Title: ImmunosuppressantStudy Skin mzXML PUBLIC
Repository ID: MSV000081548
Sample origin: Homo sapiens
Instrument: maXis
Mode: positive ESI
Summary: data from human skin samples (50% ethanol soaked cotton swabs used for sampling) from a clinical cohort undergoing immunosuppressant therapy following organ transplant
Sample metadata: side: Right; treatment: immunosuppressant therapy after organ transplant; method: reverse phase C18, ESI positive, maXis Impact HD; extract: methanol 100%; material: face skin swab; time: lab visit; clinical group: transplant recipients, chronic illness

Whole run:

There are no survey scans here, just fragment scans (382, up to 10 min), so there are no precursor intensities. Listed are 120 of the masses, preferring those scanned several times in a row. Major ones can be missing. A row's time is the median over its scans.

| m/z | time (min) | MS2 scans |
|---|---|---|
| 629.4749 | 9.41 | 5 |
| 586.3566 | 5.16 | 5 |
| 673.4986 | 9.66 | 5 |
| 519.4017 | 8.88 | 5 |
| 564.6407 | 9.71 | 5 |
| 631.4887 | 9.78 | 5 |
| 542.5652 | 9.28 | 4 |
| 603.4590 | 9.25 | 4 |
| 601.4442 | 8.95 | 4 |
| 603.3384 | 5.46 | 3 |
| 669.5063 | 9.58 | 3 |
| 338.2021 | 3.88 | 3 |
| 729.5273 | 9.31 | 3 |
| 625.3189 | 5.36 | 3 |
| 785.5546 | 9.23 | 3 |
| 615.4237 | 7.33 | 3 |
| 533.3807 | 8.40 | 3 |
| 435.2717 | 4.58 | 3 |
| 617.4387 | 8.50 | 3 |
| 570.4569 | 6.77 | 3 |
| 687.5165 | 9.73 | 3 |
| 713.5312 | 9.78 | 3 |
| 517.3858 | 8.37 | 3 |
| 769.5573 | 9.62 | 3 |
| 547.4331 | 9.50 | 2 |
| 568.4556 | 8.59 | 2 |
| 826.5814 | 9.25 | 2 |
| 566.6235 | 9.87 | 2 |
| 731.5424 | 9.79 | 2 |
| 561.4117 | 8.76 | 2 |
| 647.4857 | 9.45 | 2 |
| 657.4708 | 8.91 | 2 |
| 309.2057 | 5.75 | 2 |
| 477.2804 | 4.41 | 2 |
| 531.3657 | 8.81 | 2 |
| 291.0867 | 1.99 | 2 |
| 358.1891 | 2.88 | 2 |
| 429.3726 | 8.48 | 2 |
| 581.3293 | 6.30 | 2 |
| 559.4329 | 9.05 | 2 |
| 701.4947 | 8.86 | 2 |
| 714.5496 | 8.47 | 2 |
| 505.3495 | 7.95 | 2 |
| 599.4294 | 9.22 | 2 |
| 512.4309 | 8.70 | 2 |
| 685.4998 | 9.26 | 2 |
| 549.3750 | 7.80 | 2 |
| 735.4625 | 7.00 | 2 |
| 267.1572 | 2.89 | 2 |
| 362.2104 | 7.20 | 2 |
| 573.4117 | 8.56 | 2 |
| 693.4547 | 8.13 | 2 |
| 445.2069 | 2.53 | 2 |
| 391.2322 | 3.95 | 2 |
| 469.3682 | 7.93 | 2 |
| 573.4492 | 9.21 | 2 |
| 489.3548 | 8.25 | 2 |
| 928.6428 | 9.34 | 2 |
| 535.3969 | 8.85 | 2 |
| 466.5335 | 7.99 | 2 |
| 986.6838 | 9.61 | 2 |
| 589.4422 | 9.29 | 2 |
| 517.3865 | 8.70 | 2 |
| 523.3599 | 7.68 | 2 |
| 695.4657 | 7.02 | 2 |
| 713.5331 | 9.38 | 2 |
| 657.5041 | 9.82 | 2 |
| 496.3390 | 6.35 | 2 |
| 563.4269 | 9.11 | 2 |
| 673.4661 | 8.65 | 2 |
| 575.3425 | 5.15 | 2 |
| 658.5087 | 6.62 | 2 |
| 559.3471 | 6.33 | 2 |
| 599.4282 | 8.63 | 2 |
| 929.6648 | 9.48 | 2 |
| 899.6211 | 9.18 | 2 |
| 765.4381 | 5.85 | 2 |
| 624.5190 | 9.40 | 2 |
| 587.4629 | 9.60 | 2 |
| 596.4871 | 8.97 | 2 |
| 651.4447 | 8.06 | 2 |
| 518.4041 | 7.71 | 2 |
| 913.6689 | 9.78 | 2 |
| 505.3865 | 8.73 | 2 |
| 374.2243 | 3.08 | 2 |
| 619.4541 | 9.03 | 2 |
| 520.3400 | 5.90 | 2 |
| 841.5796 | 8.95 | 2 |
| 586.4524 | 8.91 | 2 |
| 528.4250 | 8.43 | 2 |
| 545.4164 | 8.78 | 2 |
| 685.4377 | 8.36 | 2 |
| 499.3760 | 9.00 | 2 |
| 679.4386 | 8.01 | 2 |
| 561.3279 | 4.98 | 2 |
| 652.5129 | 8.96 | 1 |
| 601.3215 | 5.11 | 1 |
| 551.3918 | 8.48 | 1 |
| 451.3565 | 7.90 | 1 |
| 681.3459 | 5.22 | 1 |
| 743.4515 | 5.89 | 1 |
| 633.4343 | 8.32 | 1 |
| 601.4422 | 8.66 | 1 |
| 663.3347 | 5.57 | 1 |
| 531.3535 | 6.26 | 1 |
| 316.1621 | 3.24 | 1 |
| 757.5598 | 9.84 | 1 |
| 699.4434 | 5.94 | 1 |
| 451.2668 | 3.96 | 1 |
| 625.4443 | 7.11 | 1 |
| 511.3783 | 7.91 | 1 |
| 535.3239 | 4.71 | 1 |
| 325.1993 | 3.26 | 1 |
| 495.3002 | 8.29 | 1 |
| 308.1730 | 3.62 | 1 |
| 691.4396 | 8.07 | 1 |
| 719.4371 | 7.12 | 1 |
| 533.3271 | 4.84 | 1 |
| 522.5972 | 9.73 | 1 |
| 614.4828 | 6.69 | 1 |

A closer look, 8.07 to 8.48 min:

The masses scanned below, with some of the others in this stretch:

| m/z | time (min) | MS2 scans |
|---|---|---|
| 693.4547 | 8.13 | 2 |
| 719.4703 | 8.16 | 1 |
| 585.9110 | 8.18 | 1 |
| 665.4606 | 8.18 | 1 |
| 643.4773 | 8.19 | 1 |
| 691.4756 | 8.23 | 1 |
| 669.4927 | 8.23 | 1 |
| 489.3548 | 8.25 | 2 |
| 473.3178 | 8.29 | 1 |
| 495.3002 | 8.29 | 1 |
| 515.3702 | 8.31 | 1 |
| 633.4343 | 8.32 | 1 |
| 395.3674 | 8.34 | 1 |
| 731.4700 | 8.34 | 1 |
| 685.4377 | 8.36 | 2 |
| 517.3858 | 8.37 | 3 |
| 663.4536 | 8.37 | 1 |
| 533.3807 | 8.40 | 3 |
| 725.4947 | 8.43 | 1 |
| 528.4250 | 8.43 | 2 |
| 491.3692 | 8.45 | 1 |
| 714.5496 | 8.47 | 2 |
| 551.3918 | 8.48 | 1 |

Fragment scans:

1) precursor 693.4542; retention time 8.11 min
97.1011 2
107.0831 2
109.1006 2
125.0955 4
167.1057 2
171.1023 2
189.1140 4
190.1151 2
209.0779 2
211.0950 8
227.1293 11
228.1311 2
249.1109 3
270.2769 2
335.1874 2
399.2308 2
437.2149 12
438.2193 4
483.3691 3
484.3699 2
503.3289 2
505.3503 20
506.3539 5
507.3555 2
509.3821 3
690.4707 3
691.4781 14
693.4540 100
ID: Tentative composition C37H66NaO10+.
Fragment ions:
  693.4540: C37H66NaO10+ (precursor)
  483.3691: C28H51O6+
  437.2149: C21H34NaO8+
  335.1874: C19H27O5+
  227.1293: C12H19O4+
  211.0950: C9H16NaO4+
  209.0779: C9H14NaO4+
  171.1023: C9H15O3+
  167.1057: C10H15O2+
  125.0955: C8H13O+
  109.1006: C8H13+
  97.1011: C7H13+

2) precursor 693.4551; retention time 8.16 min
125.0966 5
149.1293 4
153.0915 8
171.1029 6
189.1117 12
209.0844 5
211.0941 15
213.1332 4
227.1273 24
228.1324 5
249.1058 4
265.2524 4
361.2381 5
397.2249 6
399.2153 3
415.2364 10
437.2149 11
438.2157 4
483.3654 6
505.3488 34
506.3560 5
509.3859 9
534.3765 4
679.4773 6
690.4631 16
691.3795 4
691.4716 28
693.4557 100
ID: Tentative composition C37H66NaO10+.
Fragment ions:
  693.4557: C37H66NaO10+ (precursor)
  509.3859: C30H53O6+
  505.3488: C28H50NaO6+
  437.2149: C21H34NaO8+
  361.2381: C22H33O4+
  265.2524: C18H33O+
  227.1273: C12H19O4+
  211.0941: C9H16NaO4+
  189.1117: C9H17O4+
  153.0915: C9H13O2+
  125.0966: C8H13O+

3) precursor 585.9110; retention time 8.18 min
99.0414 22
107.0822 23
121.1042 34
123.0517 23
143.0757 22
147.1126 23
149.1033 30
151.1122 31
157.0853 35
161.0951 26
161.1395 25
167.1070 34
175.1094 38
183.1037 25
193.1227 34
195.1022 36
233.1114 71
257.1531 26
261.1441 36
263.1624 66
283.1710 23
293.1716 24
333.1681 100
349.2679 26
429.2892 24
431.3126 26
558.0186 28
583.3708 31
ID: Fragments with one fitting formula: 161.1395 C6H17N4O+, 151.1122 C10H15O+, 147.1126 C6H15N2O2+. Formula: undetermined. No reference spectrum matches.

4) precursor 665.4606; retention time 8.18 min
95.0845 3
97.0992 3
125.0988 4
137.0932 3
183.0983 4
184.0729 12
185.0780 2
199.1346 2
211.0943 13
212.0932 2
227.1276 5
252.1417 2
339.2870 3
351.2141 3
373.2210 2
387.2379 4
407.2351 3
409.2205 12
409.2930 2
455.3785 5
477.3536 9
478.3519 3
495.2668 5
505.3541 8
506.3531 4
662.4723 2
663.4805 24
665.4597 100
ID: Formula: undetermined. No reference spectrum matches.

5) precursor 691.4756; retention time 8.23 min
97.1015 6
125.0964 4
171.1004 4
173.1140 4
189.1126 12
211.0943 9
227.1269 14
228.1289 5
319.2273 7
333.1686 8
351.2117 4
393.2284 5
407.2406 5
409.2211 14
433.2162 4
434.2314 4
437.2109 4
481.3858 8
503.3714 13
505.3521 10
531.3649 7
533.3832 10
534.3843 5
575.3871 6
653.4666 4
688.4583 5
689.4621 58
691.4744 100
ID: Fragments with one fitting formula: 125.0964 C8H13O+, 97.1015 C7H13+. Formula: undetermined. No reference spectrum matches.

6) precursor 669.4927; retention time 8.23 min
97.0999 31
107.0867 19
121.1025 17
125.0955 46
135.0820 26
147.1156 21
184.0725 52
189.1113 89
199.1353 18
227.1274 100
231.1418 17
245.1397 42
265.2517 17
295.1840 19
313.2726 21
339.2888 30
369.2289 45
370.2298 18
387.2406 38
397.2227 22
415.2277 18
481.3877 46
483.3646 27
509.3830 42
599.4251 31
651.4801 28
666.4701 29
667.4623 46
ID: Mass differences fit H2O to 651.4801. Formula: undetermined. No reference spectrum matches.

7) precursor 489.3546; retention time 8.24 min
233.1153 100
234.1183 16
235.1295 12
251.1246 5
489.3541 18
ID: Ion C28H50NaO5+, likely [M+Na]+ of C28H50O5; structure open.
Fragment ions:
  489.3541: C28H50NaO5+ (precursor)
  251.1246: C12H20NaO4+
  235.1295: C12H20NaO3+
  233.1153: C12H18NaO3+

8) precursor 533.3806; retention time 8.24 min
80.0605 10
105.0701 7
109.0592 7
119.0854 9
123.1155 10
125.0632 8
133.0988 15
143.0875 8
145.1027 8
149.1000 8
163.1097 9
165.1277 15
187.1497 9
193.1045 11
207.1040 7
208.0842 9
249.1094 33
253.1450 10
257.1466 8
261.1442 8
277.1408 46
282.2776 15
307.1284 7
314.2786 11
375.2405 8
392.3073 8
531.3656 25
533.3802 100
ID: Fragments with one fitting formula: 119.0854 C9H11+, 105.0701 C8H9+. Formula: undetermined. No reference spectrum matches.

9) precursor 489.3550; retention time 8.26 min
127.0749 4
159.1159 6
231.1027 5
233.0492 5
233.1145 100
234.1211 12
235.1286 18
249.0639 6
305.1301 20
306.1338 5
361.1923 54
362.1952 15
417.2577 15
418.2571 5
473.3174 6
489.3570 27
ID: Tentative composition C28H50NaO5+.

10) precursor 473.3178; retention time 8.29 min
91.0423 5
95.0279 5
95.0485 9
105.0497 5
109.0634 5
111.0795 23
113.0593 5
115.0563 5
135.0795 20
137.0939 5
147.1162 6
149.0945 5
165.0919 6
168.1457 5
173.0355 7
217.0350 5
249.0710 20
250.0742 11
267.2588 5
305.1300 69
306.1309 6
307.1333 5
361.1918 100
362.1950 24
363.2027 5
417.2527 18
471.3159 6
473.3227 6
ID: Ion C29H46O3P+, likely [M+H]+ of C29H45O3P; structure open. Likely class: Benzene and substituted derivatives.
Chance of each structure for C29H45O3P [M+H]+:
  0.25 CC(C)(C)c1ccc(OP(C)(=O)Oc2ccc(C(C)(C)C)cc2C(C)(C)C)c(C(C)(C)C)c1
  0.14 bis(2,4-ditert-butylphenyl) methyl phosphite, COP(Oc1ccc(C(C)(C)C)cc1C(C)(C)C)Oc1ccc(C(C)(C)C)cc1C(C)(C)C
  0.11 Cc1cc(C(C)(C)C)c(OP(O)Oc2ccc(C(C)(C)C)cc2C(C)(C)C)c(C(C)(C)C)c1
  0.50 other
Fragment ions:
  361.1918: C21H30O3P+
  305.1300: C17H22O3P+
  250.0742: C13H15O3P+•
  173.0355: C7H10O3P+
  147.1162: C11H15+

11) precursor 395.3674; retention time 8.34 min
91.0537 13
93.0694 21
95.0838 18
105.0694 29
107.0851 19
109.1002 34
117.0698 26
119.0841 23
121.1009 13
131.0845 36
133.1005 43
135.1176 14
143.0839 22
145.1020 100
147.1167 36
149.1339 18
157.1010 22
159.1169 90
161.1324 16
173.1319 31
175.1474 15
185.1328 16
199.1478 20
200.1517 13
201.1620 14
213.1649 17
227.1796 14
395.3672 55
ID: Tentative composition C29H47+. Likely class: Steroids and steroid derivatives.
Chance of each structure:
  0.19 Ikshusterol, CCC(CCC(C)C1CCC2C3C(O)C=C4CC(O)CCC4(C)C3CCC12C)C(C)C as [M+H-2H2O]+
  0.04 Stigmast-4-ene-3,6-diol, CCC(CCC(C)C1CCC2C3CC(O)C4=CC(O)CCC4(C)C3CCC12C)C(C)C as [M+H-2H2O]+
  0.04 CCC(CCC(C)C1CCC2C3C=CC4=CC=CCC4(C)C3CCC12C)C(C)C as [M+H]+
  0.73 other
Fragment ions:
  395.3672: C29H47+ (precursor)
  227.1796: C17H23+
  213.1649: C16H21+
  199.1478: C15H19+
  185.1328: C14H17+
  175.1474: C13H19+
  173.1319: C13H17+
  161.1324: C12H17+
  159.1169: C12H15+
  157.1010: C12H13+
  147.1167: C11H15+
  145.1020: C11H13+
  135.1176: C10H15+
  133.1005: C10H13+
  131.0845: C10H11+
  121.1009: C9H13+
  117.0698: C9H9+
  109.1002: C8H13+
  107.0851: C8H11+
  105.0694: C8H9+
  93.0694: C7H9+
  91.0537: C7H7+

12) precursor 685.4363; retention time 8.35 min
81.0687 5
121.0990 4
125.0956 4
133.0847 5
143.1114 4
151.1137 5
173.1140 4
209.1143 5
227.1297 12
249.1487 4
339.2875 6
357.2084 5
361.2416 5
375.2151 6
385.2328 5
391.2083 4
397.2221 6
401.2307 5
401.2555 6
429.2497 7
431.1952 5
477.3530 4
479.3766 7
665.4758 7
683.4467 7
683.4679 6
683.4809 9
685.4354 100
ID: Tentative composition C42H63NaO4P+. Another ion of the same compound would help confirm this.

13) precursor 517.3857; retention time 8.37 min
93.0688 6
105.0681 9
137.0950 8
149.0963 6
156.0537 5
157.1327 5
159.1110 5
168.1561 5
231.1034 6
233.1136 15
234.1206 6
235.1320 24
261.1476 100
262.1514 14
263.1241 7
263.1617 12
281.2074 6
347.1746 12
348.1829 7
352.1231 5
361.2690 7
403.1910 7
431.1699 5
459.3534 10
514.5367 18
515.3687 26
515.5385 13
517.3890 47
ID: Ion C30H54NaO5+, likely [M+Na]+ of C30H54O5; structure open. This scan alone may not settle the call.
Fragment ions:
  517.3890: C30H54NaO5+ (precursor)
  281.2074: C15H30NaO3+
  263.1617: C14H24NaO3+
  263.1241: C13H20NaO4+
  233.1136: C12H18NaO3+
  149.0963: C10H13O+

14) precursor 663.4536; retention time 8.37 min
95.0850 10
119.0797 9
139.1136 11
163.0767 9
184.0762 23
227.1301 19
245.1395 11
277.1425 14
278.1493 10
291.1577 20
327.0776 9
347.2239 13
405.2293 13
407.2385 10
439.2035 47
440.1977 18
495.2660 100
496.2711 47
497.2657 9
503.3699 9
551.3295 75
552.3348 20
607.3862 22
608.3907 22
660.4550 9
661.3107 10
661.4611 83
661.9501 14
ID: [M+H]+ of C42H63O4P; a weak lead is Tris(2,4-di-tert-butylphenyl)phosphate, CC(C)(C)c1ccc(OP(=O)(Oc2ccc(C(C)(C)C)cc2C(C)(C)C)Oc2ccc(C(C)(C)C)cc2C(C)(C)C)c(C(C)(C)C)c1 or something close to it.

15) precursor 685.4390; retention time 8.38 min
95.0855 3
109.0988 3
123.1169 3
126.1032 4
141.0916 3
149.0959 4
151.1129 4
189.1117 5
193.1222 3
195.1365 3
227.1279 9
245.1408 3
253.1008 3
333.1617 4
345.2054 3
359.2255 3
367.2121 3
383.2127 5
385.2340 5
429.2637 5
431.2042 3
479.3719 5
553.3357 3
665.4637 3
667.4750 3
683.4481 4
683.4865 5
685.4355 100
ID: Comes out with scan 14, and together they fit one molecule, C42H63O4P, as [M+H]+ there and [M+Na]+ here. The ion is then C42H63NaO4P+.

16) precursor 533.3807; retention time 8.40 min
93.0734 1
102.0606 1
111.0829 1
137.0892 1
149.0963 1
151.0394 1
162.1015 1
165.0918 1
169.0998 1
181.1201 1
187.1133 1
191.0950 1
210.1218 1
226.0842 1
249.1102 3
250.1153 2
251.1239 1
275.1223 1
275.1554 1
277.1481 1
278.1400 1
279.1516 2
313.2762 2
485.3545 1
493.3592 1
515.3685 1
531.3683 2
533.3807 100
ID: Tentative composition C30H54NaO6+. Another ion of the same compound would help confirm this.

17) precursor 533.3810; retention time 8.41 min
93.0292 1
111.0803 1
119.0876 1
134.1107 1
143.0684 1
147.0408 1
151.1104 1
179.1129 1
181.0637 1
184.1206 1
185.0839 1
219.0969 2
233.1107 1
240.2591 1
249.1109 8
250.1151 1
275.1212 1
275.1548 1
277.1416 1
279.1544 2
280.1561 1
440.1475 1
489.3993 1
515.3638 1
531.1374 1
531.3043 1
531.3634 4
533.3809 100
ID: Tentative composition C30H54NaO6+. Another ion of the same compound would help confirm this.

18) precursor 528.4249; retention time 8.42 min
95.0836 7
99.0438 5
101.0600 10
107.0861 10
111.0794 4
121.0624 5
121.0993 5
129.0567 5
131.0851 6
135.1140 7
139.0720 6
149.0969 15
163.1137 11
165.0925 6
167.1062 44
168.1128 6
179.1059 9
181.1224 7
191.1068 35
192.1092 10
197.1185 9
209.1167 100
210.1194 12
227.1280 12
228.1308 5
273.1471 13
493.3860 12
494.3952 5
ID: Ion C30H58NO6+, likely [M+NH4]+ of C30H54O6; structure open.
Fragment ions:
  493.3860: C30H53O5+ (H2O + NH3 lost)
  273.1471: C17H21O3+
  227.1280: C12H19O4+
  209.1167: C12H17O3+
  197.1185: C11H17O3+
  191.1068: C12H15O2+
  181.1224: C11H17O2+
  179.1059: C11H15O2+
  167.1062: C10H15O2+
  149.0969: C10H13O+
  131.0851: C10H11+
  111.0794: C7H11O+
  107.0861: C8H11+
  101.0600: C5H9O2+
  99.0438: C5H7O2+

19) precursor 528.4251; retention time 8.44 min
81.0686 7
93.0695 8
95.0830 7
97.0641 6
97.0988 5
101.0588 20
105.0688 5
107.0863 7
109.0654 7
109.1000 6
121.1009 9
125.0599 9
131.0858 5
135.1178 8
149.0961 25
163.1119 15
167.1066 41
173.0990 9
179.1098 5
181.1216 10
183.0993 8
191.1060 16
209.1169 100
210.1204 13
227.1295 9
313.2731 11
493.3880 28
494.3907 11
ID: Ion C30H58NO6+, likely [M+NH4]+ of C30H54O6; structure open.
Fragment ions:
  493.3880: C30H53O5+ (H2O + NH3 lost)
  313.2731: C19H37O3+
  209.1169: C12H17O3+
  191.1060: C12H15O2+
  181.1216: C11H17O2+
  167.1066: C10H15O2+
  163.1119: C11H15O+
  149.0961: C10H13O+
  135.1178: C10H15+
  131.0858: C10H11+
  125.0599: C7H9O2+
  121.1009: C9H13+
  109.0654: C7H9O+
  107.0863: C8H11+
  101.0588: C5H9O2+
  97.0641: C6H9O+
  93.0695: C7H9+

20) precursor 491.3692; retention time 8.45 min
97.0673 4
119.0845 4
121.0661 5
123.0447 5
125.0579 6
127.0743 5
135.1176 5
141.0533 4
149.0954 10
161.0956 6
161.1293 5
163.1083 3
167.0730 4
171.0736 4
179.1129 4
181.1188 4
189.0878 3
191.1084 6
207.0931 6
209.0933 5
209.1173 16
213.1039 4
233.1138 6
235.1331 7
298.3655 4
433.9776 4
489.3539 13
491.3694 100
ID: Fragments with one fitting formula: 135.1176 C10H15+, 123.0447 C7H7O2+. Formula: undetermined. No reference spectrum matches.

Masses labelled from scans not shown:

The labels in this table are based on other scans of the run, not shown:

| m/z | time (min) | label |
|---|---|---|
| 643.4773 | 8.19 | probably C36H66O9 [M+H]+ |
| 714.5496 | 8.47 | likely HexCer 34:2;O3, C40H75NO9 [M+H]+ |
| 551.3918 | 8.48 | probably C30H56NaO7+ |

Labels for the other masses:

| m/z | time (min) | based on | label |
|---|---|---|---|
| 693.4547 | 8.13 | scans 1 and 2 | tentatively C37H66NaO10+ |
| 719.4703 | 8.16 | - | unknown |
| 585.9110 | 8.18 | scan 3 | unknown |
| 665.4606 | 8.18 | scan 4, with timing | probably [M+Na]+ of the molecule that gives 643.4773 (C36H66O9) |
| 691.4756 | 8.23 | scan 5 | unknown |
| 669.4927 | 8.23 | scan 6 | unknown |
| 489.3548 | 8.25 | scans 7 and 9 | probably C28H50O5 [M+Na]+ |
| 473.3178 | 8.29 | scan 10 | probably C29H45O3P [M+H]+ |
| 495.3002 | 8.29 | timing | probably [M+Na]+ of the molecule that gives 473.3178 (C29H45O3P) |
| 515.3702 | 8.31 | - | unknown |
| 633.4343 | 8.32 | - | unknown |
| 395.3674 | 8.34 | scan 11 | tentatively C29H47+ |
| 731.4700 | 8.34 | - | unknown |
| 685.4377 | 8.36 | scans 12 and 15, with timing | probably [M+Na]+ of the molecule that gives 663.4536 (tentatively Tris(2,4-di-tert-butylphenyl)phosphate or an isomer), usually a lab contaminant |
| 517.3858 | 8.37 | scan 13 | probably C30H54O5 [M+Na]+ |
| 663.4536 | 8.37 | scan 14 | tentatively Tris(2,4-di-tert-butylphenyl)phosphate or an isomer, C42H63O4P [M+H]+, usually a lab contaminant |
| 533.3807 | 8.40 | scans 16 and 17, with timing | probably [M+Na]+ of the molecule that gives 528.4250 (C30H54O6) |
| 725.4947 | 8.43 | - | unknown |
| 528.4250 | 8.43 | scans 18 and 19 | probably C30H54O6 [M+NH4]+ |
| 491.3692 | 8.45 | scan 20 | unknown |

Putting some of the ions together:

- At 8.19 min, 2 masses probably come from one molecule, C36H66O9: 643.4773 [M+H]+ and 665.4606 [M+Na]+.
- At 8.29 min, 2 masses probably come from one molecule, C29H45O3P: 473.3178 [M+H]+ and 495.3002 [M+Na]+.
- At 8.37 min, 2 masses probably come from one molecule, tentatively Tris(2,4-di-tert-butylphenyl)phosphate or an isomer (C42H63O4P), usually a lab contaminant: 663.4536 [M+H]+ and 685.4377 [M+Na]+.
- At 8.43 min, 2 masses probably come from one molecule, C30H54O6: 528.4250 [M+NH4]+ and 533.3807 [M+Na]+.